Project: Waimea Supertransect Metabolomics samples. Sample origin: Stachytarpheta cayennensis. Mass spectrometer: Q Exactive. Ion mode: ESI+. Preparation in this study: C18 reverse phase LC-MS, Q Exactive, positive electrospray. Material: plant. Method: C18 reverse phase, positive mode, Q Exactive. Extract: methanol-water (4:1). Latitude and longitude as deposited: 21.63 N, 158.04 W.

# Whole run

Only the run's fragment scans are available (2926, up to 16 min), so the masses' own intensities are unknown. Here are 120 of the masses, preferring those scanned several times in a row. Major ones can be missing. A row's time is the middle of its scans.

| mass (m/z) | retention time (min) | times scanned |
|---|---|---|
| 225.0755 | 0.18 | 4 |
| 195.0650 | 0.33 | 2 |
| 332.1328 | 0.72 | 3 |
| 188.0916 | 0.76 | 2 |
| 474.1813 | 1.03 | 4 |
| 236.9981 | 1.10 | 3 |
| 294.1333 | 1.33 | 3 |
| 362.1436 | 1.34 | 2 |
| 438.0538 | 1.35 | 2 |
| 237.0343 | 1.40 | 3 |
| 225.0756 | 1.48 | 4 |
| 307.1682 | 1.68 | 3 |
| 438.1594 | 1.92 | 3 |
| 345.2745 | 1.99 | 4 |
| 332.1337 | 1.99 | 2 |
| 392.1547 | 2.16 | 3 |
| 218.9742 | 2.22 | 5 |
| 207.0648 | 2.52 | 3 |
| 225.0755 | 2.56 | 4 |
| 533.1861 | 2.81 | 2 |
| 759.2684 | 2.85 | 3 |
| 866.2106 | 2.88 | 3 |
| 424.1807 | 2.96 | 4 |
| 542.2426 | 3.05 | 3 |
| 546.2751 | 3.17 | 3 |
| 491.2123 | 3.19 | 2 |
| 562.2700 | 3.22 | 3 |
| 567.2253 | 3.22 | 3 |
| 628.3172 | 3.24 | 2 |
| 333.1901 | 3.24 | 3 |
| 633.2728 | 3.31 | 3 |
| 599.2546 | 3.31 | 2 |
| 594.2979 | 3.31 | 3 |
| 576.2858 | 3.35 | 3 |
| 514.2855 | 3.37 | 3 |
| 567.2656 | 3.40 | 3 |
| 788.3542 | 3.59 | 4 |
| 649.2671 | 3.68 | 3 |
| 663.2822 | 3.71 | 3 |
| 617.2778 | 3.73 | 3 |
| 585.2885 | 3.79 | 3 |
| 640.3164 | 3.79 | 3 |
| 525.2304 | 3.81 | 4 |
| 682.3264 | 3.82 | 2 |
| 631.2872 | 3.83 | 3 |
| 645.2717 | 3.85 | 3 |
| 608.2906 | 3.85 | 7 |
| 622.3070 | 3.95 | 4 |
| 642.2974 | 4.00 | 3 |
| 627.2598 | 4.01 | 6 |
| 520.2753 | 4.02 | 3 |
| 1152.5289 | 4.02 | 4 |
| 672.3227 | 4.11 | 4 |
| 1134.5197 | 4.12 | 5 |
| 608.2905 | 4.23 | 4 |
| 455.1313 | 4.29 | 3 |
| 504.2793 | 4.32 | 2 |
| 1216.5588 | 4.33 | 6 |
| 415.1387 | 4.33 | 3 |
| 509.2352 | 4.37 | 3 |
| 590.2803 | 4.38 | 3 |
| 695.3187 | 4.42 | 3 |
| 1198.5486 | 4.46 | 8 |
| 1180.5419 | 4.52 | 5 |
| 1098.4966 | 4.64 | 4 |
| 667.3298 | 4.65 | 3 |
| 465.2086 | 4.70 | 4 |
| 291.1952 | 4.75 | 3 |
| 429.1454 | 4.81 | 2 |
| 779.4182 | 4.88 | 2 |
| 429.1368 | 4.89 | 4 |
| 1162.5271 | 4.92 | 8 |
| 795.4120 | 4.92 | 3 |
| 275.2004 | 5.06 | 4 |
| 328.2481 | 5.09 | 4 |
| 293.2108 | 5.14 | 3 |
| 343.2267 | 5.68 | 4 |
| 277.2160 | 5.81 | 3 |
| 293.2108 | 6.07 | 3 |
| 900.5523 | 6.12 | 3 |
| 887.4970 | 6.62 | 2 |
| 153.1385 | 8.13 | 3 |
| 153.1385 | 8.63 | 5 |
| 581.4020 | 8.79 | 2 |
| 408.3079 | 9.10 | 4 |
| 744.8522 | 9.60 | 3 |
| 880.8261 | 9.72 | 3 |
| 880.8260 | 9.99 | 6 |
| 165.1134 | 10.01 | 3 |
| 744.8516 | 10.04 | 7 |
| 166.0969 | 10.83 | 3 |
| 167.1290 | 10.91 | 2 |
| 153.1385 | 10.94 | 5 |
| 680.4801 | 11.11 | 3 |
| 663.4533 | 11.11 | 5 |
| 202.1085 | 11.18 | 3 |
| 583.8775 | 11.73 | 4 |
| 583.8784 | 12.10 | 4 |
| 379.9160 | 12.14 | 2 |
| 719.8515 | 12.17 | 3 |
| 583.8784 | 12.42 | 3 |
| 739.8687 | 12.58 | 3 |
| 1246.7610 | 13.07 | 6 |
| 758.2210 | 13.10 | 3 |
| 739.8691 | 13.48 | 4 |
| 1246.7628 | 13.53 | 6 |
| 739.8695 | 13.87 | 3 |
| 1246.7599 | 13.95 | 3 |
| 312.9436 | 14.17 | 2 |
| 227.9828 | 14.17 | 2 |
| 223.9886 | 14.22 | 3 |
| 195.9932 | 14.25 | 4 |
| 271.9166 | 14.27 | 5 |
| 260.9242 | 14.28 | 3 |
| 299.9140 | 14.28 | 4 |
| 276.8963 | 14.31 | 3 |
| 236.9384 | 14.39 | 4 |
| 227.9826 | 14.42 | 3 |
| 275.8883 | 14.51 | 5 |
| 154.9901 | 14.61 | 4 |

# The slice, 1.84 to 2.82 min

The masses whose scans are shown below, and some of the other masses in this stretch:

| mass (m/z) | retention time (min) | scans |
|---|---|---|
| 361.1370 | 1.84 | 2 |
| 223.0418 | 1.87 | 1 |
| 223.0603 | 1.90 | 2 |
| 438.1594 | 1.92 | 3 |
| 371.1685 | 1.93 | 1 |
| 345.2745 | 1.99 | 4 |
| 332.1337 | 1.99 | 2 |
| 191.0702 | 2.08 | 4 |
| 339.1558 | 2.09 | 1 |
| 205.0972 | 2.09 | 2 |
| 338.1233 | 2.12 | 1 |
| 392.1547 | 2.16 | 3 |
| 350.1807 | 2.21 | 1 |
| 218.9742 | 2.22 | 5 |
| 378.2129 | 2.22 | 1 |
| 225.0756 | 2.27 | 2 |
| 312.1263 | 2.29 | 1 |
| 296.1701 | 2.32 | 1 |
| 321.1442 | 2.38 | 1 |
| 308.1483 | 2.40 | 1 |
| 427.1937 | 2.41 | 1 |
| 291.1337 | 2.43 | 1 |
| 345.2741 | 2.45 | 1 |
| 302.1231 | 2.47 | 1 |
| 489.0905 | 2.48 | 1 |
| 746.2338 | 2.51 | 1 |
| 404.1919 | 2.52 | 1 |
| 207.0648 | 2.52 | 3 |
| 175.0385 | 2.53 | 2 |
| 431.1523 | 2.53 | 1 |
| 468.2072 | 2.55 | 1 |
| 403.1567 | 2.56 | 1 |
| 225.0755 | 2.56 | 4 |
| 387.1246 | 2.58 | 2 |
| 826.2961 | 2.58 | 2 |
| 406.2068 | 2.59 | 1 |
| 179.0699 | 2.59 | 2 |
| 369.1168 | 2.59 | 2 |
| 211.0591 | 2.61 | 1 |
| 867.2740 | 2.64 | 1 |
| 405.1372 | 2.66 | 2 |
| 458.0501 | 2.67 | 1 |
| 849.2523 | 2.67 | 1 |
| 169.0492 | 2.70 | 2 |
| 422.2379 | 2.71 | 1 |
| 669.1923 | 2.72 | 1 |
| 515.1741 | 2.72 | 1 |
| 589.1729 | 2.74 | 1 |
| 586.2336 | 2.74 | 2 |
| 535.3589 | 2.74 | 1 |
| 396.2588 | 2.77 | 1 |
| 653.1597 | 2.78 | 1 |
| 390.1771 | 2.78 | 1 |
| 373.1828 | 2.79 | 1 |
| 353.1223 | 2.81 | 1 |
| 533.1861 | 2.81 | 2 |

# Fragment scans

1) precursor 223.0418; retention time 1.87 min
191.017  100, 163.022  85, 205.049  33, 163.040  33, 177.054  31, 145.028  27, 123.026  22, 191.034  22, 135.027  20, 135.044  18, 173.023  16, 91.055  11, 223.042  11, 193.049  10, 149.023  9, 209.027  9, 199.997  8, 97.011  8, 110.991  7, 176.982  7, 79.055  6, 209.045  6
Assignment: Ion formula C11H11O3S+; adduct and structure open.
Peaks:
  223.042 precursor
  209.027 C10H9O3S+
  191.017 C10H7O2S+
  177.054 C10H9O3+
  163.040 C9H7O3+
  163.022 C9H7OS+
  149.023 C8H5O3+
  145.028 C9H5O2+
  135.044 C8H7O2+
  135.027 C8H7S+
  123.026 C7H7S+
  110.991 C5H3OS+
  97.011 C5H5S+
  91.055 C7H7+
  79.055 C6H7+

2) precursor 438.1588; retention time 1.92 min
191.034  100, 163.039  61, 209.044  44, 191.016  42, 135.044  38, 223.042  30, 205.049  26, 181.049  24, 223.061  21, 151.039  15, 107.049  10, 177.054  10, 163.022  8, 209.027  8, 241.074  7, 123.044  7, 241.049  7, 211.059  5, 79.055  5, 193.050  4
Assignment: Ion formula C17H28NO12+; adduct and structure open. Likely class: Prenol lipids.
Peaks:
  223.061 C11H11O5+
  209.044 C10H9O5+
  205.049 C11H9O4+
  193.050 C10H9O4+
  191.034 C10H7O4+
  181.049 C9H9O4+
  177.054 C10H9O3+
  163.039 C9H7O3+
  151.039 C8H7O3+
  135.044 C8H7O2+
  123.044 C7H7O2+
  107.049 C7H7O+
  79.055 C6H7+

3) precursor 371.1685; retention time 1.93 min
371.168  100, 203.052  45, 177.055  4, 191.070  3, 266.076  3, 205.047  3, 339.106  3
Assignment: Tentative formulas, best first: C22H27O3S+ 0.10. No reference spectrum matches.

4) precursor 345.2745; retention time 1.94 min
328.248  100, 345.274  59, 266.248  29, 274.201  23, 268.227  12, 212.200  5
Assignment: Ion formula C18H37N2O4+; adduct and structure open.
Peaks:
  345.274 precursor
  328.248 C18H34NO4+
  274.201 C14H28NO4+
  268.227 C16H30NO2+
  266.248 C17H32NO+
  212.200 C13H26NO+

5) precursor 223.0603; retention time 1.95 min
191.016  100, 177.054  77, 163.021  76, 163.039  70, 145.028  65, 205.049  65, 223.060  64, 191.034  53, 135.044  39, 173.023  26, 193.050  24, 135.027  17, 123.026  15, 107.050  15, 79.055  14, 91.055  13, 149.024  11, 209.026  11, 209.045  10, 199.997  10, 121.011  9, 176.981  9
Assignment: Ion formula C11H11O5+; adduct and structure open.
Peaks:
  223.060 precursor
  209.045 C10H9O5+
  205.049 C11H9O4+
  193.050 C10H9O4+
  191.034 C10H7O4+
  177.054 C10H9O3+
  163.039 C9H7O3+
  149.024 C8H5O3+
  145.028 C9H5O2+
  135.044 C8H7O2+
  107.050 C7H7O+
  91.055 C7H7+
  79.055 C6H7+

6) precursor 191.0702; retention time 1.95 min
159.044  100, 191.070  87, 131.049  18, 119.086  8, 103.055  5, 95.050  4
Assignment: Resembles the [M+H-H2O]+ spectrum of IsoFerulic acid (COc1ccc(C=CC(=O)O)cc1O, m/z 177.0546); the precursor differs by +CH2. Ion formula C11H11O3+. Treat the relationship as a lead only.
Peaks:
  191.070 precursor
  159.044 C10H7O2+
  131.049 C9H7O+
  119.086 C9H11+
  103.055 C8H7+

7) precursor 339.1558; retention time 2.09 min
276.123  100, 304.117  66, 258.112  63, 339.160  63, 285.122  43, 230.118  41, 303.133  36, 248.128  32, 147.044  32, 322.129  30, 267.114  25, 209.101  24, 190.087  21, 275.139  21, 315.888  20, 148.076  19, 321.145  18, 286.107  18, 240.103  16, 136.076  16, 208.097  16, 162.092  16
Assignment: Neutral losses: C8H13NO5 to 136.076. Tentative formulas, best first: C16H23N2O6+ 0.75. If right, neutral C16H22N2O6, [M+H]+. Assuming C16H23N2O6+: assigned product ions: 322.129 C16H20NO6+, 321.145 C16H21N2O5+, 304.117 C16H18NO5+, 286.107 C16H16NO4+, 276.123 C15H18NO4+, 275.139 C15H19N2O3+, 267.114 C16H15N2O2+, 258.112 C15H16NO3+, 248.128 C14H18NO3+, 240.103 C15H14NO2+, 230.118 C14H16NO2+, 208.097 C11H14NO3+, 190.087 C11H12NO2+, 162.092 C10H12NO+, 148.076 C9H10NO+, 147.044 C9H7O2+, 136.076 C8H10NO+. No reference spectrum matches.

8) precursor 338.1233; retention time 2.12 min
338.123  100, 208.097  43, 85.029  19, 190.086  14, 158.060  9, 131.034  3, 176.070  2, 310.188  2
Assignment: Ion formula C16H20NO7+; adduct and structure open.
Peaks:
  338.123 precursor
  208.097 C11H14NO3+
  190.086 C11H12NO2+
  176.070 C10H10NO2+
  158.060 C10H8NO+
  131.034 C5H7O4+
  85.029 C4H5O2+

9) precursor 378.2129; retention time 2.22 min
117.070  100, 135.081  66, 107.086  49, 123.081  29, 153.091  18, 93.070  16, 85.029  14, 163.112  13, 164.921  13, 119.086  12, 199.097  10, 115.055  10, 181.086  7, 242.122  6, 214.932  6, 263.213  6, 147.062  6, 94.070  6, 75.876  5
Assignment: Small ions: 163.112 C11H15O+, 135.081 C9H11O+, 123.081 C8H11O+, 119.086 C9H11+, 117.070 C9H9+, 115.055 C9H7+, 107.086 C8H11+, 93.070 C7H9+, 85.029 C4H5O2+. Tentative formulas, best first: C17H32NO8+ 0.35. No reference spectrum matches.

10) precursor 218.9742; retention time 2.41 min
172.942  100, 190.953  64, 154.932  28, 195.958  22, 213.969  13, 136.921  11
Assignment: Likely inorganic or metal-containing ion.

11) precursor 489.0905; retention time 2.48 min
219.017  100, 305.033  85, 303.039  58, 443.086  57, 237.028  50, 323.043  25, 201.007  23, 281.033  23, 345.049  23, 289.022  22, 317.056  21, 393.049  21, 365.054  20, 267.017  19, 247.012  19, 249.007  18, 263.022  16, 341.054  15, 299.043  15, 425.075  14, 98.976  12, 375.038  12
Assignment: Likely metal adduct ion.

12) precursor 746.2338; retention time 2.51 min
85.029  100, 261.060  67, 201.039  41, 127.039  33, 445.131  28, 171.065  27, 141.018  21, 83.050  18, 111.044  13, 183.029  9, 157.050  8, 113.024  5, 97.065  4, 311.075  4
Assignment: Likely formula C28H40O22 ([M+NH4]+, ion C28H44NO22+).
Peaks:
  261.060 C10H13O8+
  201.039 C8H9O6+
  183.029 C8H7O5+
  171.065 C8H11O4+
  157.050 C7H9O4+
  141.018 C6H5O4+
  127.039 C6H7O3+
  113.024 C5H5O3+
  111.044 C6H7O2+
  97.065 C6H9O+
  85.029 C4H5O2+
  83.050 C5H7O+

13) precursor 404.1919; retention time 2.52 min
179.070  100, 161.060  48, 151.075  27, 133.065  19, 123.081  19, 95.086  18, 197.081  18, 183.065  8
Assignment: Small ions: 123.081 C8H11O+, 95.086 C7H11+. Tentative formulas, best first: C18H30NO9+ 0.48. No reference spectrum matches.

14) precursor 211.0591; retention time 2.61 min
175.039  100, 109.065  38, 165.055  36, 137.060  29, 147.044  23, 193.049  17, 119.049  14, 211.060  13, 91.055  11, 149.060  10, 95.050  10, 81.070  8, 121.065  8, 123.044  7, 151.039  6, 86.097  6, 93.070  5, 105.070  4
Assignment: Likely formula C10H10O5 ([M+H]+, ion C10H11O5+).
Peaks:
  211.060 precursor
  193.049 C10H9O4+
  175.039 C10H7O3+
  165.055 C9H9O3+
  151.039 C8H7O3+
  149.060 C9H9O2+
  147.044 C9H7O2+
  137.060 C8H9O2+
  123.044 C7H7O2+
  121.065 C8H9O+
  119.049 C8H7O+
  109.065 C7H9O+
  105.070 C8H9+
  95.050 C6H7O+
  93.070 C7H9+
  91.055 C7H7+
  81.070 C6H9+

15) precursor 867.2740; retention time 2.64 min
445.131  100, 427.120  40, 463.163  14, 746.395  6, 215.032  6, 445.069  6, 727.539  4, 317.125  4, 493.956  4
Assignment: Likely formula C17H26O12 ([2M+Na]+, ion C34H52NaO24+). Another ion of the same compound would help confirm this.
Peaks:
  445.131 C17H26NaO12+
  427.120 C17H24NaO11+
  215.032 C10H8NaO4+

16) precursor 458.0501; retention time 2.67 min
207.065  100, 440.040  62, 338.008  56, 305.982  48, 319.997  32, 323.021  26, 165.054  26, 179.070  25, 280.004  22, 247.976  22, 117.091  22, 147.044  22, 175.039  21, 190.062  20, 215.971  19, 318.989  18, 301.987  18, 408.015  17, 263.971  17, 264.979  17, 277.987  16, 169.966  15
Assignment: Likely metal adduct ion.

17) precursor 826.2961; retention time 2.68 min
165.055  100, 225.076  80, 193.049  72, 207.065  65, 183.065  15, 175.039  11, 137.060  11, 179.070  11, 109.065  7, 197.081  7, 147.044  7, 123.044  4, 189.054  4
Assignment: Likely formula C34H48O22 ([M+NH4]+, ion C34H52NO22+). Likely class: Prenol lipids.
Peaks:
  225.076 C11H13O5+
  207.065 C11H11O4+
  197.081 C10H13O4+
  193.049 C10H9O4+
  189.054 C11H9O3+
  183.065 C9H11O4+
  179.070 C10H11O3+
  175.039 C10H7O3+
  165.055 C9H9O3+
  147.044 C9H7O2+
  137.060 C8H9O2+
  123.044 C7H7O2+
  109.065 C7H9O+

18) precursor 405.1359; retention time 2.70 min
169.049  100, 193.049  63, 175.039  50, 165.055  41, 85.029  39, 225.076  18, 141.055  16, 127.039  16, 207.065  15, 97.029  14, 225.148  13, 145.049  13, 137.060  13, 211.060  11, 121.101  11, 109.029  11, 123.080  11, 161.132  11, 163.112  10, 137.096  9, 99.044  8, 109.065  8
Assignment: Small ions: 163.112 C11H15O+, 141.055 C7H9O3+, 127.039 C6H7O3+, 123.080 C8H11O+, 121.101 C9H13+, 109.065 C7H9O+, 109.029 C6H5O2+, 99.044 C5H7O2+, 97.029 C5H5O2+, 85.029 C4H5O2+. Tentative formulas, best first: C21H25O6S+ 0.42. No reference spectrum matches.

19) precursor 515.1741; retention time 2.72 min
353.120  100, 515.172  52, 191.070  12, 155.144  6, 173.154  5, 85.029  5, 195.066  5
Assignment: Neutral losses: C12H20O10 to 191.070. Small ions: 173.154 C10H21O2+. Tentative formulas, best first: C22H28N4NaO9+ 0.09. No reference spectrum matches.

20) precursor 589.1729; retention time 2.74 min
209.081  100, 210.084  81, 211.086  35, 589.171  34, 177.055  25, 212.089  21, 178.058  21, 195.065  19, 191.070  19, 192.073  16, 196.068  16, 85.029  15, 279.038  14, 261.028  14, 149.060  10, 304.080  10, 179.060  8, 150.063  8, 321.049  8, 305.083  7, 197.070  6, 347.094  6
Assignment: Tentative composition C23H34NaO16+. A better scan would help confirm this.

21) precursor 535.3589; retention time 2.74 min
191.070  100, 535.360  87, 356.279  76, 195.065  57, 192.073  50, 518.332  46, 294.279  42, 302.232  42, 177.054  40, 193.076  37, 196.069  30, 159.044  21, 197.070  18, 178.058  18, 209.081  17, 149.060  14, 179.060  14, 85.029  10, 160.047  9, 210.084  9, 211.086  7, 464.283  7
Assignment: Small ions: 85.029 C4H5O2+. No confident formula. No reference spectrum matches.

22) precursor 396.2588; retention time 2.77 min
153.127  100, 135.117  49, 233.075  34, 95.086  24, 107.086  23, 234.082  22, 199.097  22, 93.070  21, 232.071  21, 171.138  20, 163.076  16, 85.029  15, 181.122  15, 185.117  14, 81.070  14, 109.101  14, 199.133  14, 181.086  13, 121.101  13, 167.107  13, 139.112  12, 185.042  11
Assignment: Small ions: 153.127 C10H17O+, 139.112 C9H15O+, 135.117 C10H15+, 121.101 C9H13+, 109.101 C8H13+, 107.086 C8H11+, 95.086 C7H11+, 93.070 C7H9+, 85.029 C4H5O2+, 81.070 C6H9+. No confident formula. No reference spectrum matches.

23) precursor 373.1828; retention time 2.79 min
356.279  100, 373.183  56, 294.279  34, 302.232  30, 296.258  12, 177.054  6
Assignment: Ion formula C16H30NaO8+; adduct and structure open. A better scan would help confirm this. Some main peaks are unassigned, so the spectrum may be mixed.

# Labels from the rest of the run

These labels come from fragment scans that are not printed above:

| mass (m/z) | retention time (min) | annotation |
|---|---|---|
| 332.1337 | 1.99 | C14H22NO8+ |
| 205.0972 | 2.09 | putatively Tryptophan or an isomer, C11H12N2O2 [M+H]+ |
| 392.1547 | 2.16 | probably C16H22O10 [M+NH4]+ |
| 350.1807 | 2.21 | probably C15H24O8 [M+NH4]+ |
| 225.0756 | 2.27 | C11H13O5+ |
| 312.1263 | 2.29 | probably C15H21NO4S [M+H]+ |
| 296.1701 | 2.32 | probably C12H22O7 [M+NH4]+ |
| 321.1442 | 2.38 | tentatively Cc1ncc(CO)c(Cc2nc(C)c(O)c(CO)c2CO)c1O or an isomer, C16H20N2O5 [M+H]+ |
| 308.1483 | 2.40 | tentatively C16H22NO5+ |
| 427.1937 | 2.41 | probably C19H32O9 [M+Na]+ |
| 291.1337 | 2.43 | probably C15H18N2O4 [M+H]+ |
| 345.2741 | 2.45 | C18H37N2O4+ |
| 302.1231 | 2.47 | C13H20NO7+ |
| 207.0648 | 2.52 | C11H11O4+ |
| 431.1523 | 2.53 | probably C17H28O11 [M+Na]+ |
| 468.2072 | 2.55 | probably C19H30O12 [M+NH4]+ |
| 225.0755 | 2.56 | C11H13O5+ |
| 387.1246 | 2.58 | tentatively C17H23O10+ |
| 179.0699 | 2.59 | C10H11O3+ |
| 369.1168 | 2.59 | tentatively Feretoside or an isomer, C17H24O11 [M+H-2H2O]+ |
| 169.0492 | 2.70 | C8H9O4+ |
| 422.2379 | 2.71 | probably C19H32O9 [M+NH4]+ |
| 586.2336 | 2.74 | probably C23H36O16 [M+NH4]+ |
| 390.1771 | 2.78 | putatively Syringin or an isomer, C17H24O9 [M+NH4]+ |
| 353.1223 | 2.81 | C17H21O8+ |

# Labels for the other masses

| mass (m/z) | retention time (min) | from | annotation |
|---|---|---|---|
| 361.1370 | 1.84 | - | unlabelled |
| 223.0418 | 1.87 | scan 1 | C11H11O3S+ |
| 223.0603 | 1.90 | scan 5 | C11H11O5+ |
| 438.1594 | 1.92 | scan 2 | C17H28NO12+ |
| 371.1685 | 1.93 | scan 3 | unlabelled |
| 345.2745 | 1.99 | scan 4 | C18H37N2O4+ |
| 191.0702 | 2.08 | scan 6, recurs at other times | C11H11O3+ (perhaps background, or a peak's tail) |
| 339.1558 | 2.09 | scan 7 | unlabelled |
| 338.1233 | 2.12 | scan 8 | C16H20NO7+ |
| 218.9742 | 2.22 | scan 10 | probably an inorganic or metal-containing ion |
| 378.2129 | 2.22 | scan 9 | unlabelled |
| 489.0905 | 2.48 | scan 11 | probably a metal adduct ion |
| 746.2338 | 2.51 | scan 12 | probably C28H40O22 [M+NH4]+ |
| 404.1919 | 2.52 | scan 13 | unlabelled |
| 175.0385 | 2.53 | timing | probably [M+H-2H2O]+ of the molecule that gives 211.0591 (C10H10O5) |
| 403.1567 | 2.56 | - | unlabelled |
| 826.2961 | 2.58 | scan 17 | probably C34H48O22 [M+NH4]+ |
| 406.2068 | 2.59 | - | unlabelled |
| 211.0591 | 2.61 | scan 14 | probably C10H10O5 [M+H]+ |
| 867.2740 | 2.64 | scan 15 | probably C17H26O12 [2M+Na]+ |
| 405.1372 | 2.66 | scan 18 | unlabelled |
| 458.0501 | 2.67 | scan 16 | probably a metal adduct ion |
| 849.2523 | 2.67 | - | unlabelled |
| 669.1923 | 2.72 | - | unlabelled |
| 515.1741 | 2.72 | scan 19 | unlabelled |
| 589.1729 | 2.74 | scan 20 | tentatively C23H34NaO16+ |
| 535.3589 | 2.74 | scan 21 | unlabelled |
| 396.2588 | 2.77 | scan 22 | unlabelled |
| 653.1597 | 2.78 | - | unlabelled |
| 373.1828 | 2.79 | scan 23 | probably C16H30NaO8+ (the spectrum may be mixed) |
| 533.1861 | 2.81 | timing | probably [M+H-2H2O]+ of the molecule that gives 586.2336 (C23H36O16) |

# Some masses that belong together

- At 2.61 min, 2 masses probably come from one molecule, C10H10O5: 211.0591 [M+H]+ and 175.0385 [M+H-2H2O]+.
- At 2.74 min, 2 masses probably come from one molecule, C23H36O16: 586.2336 [M+NH4]+ and 533.1861 [M+H-2H2O]+.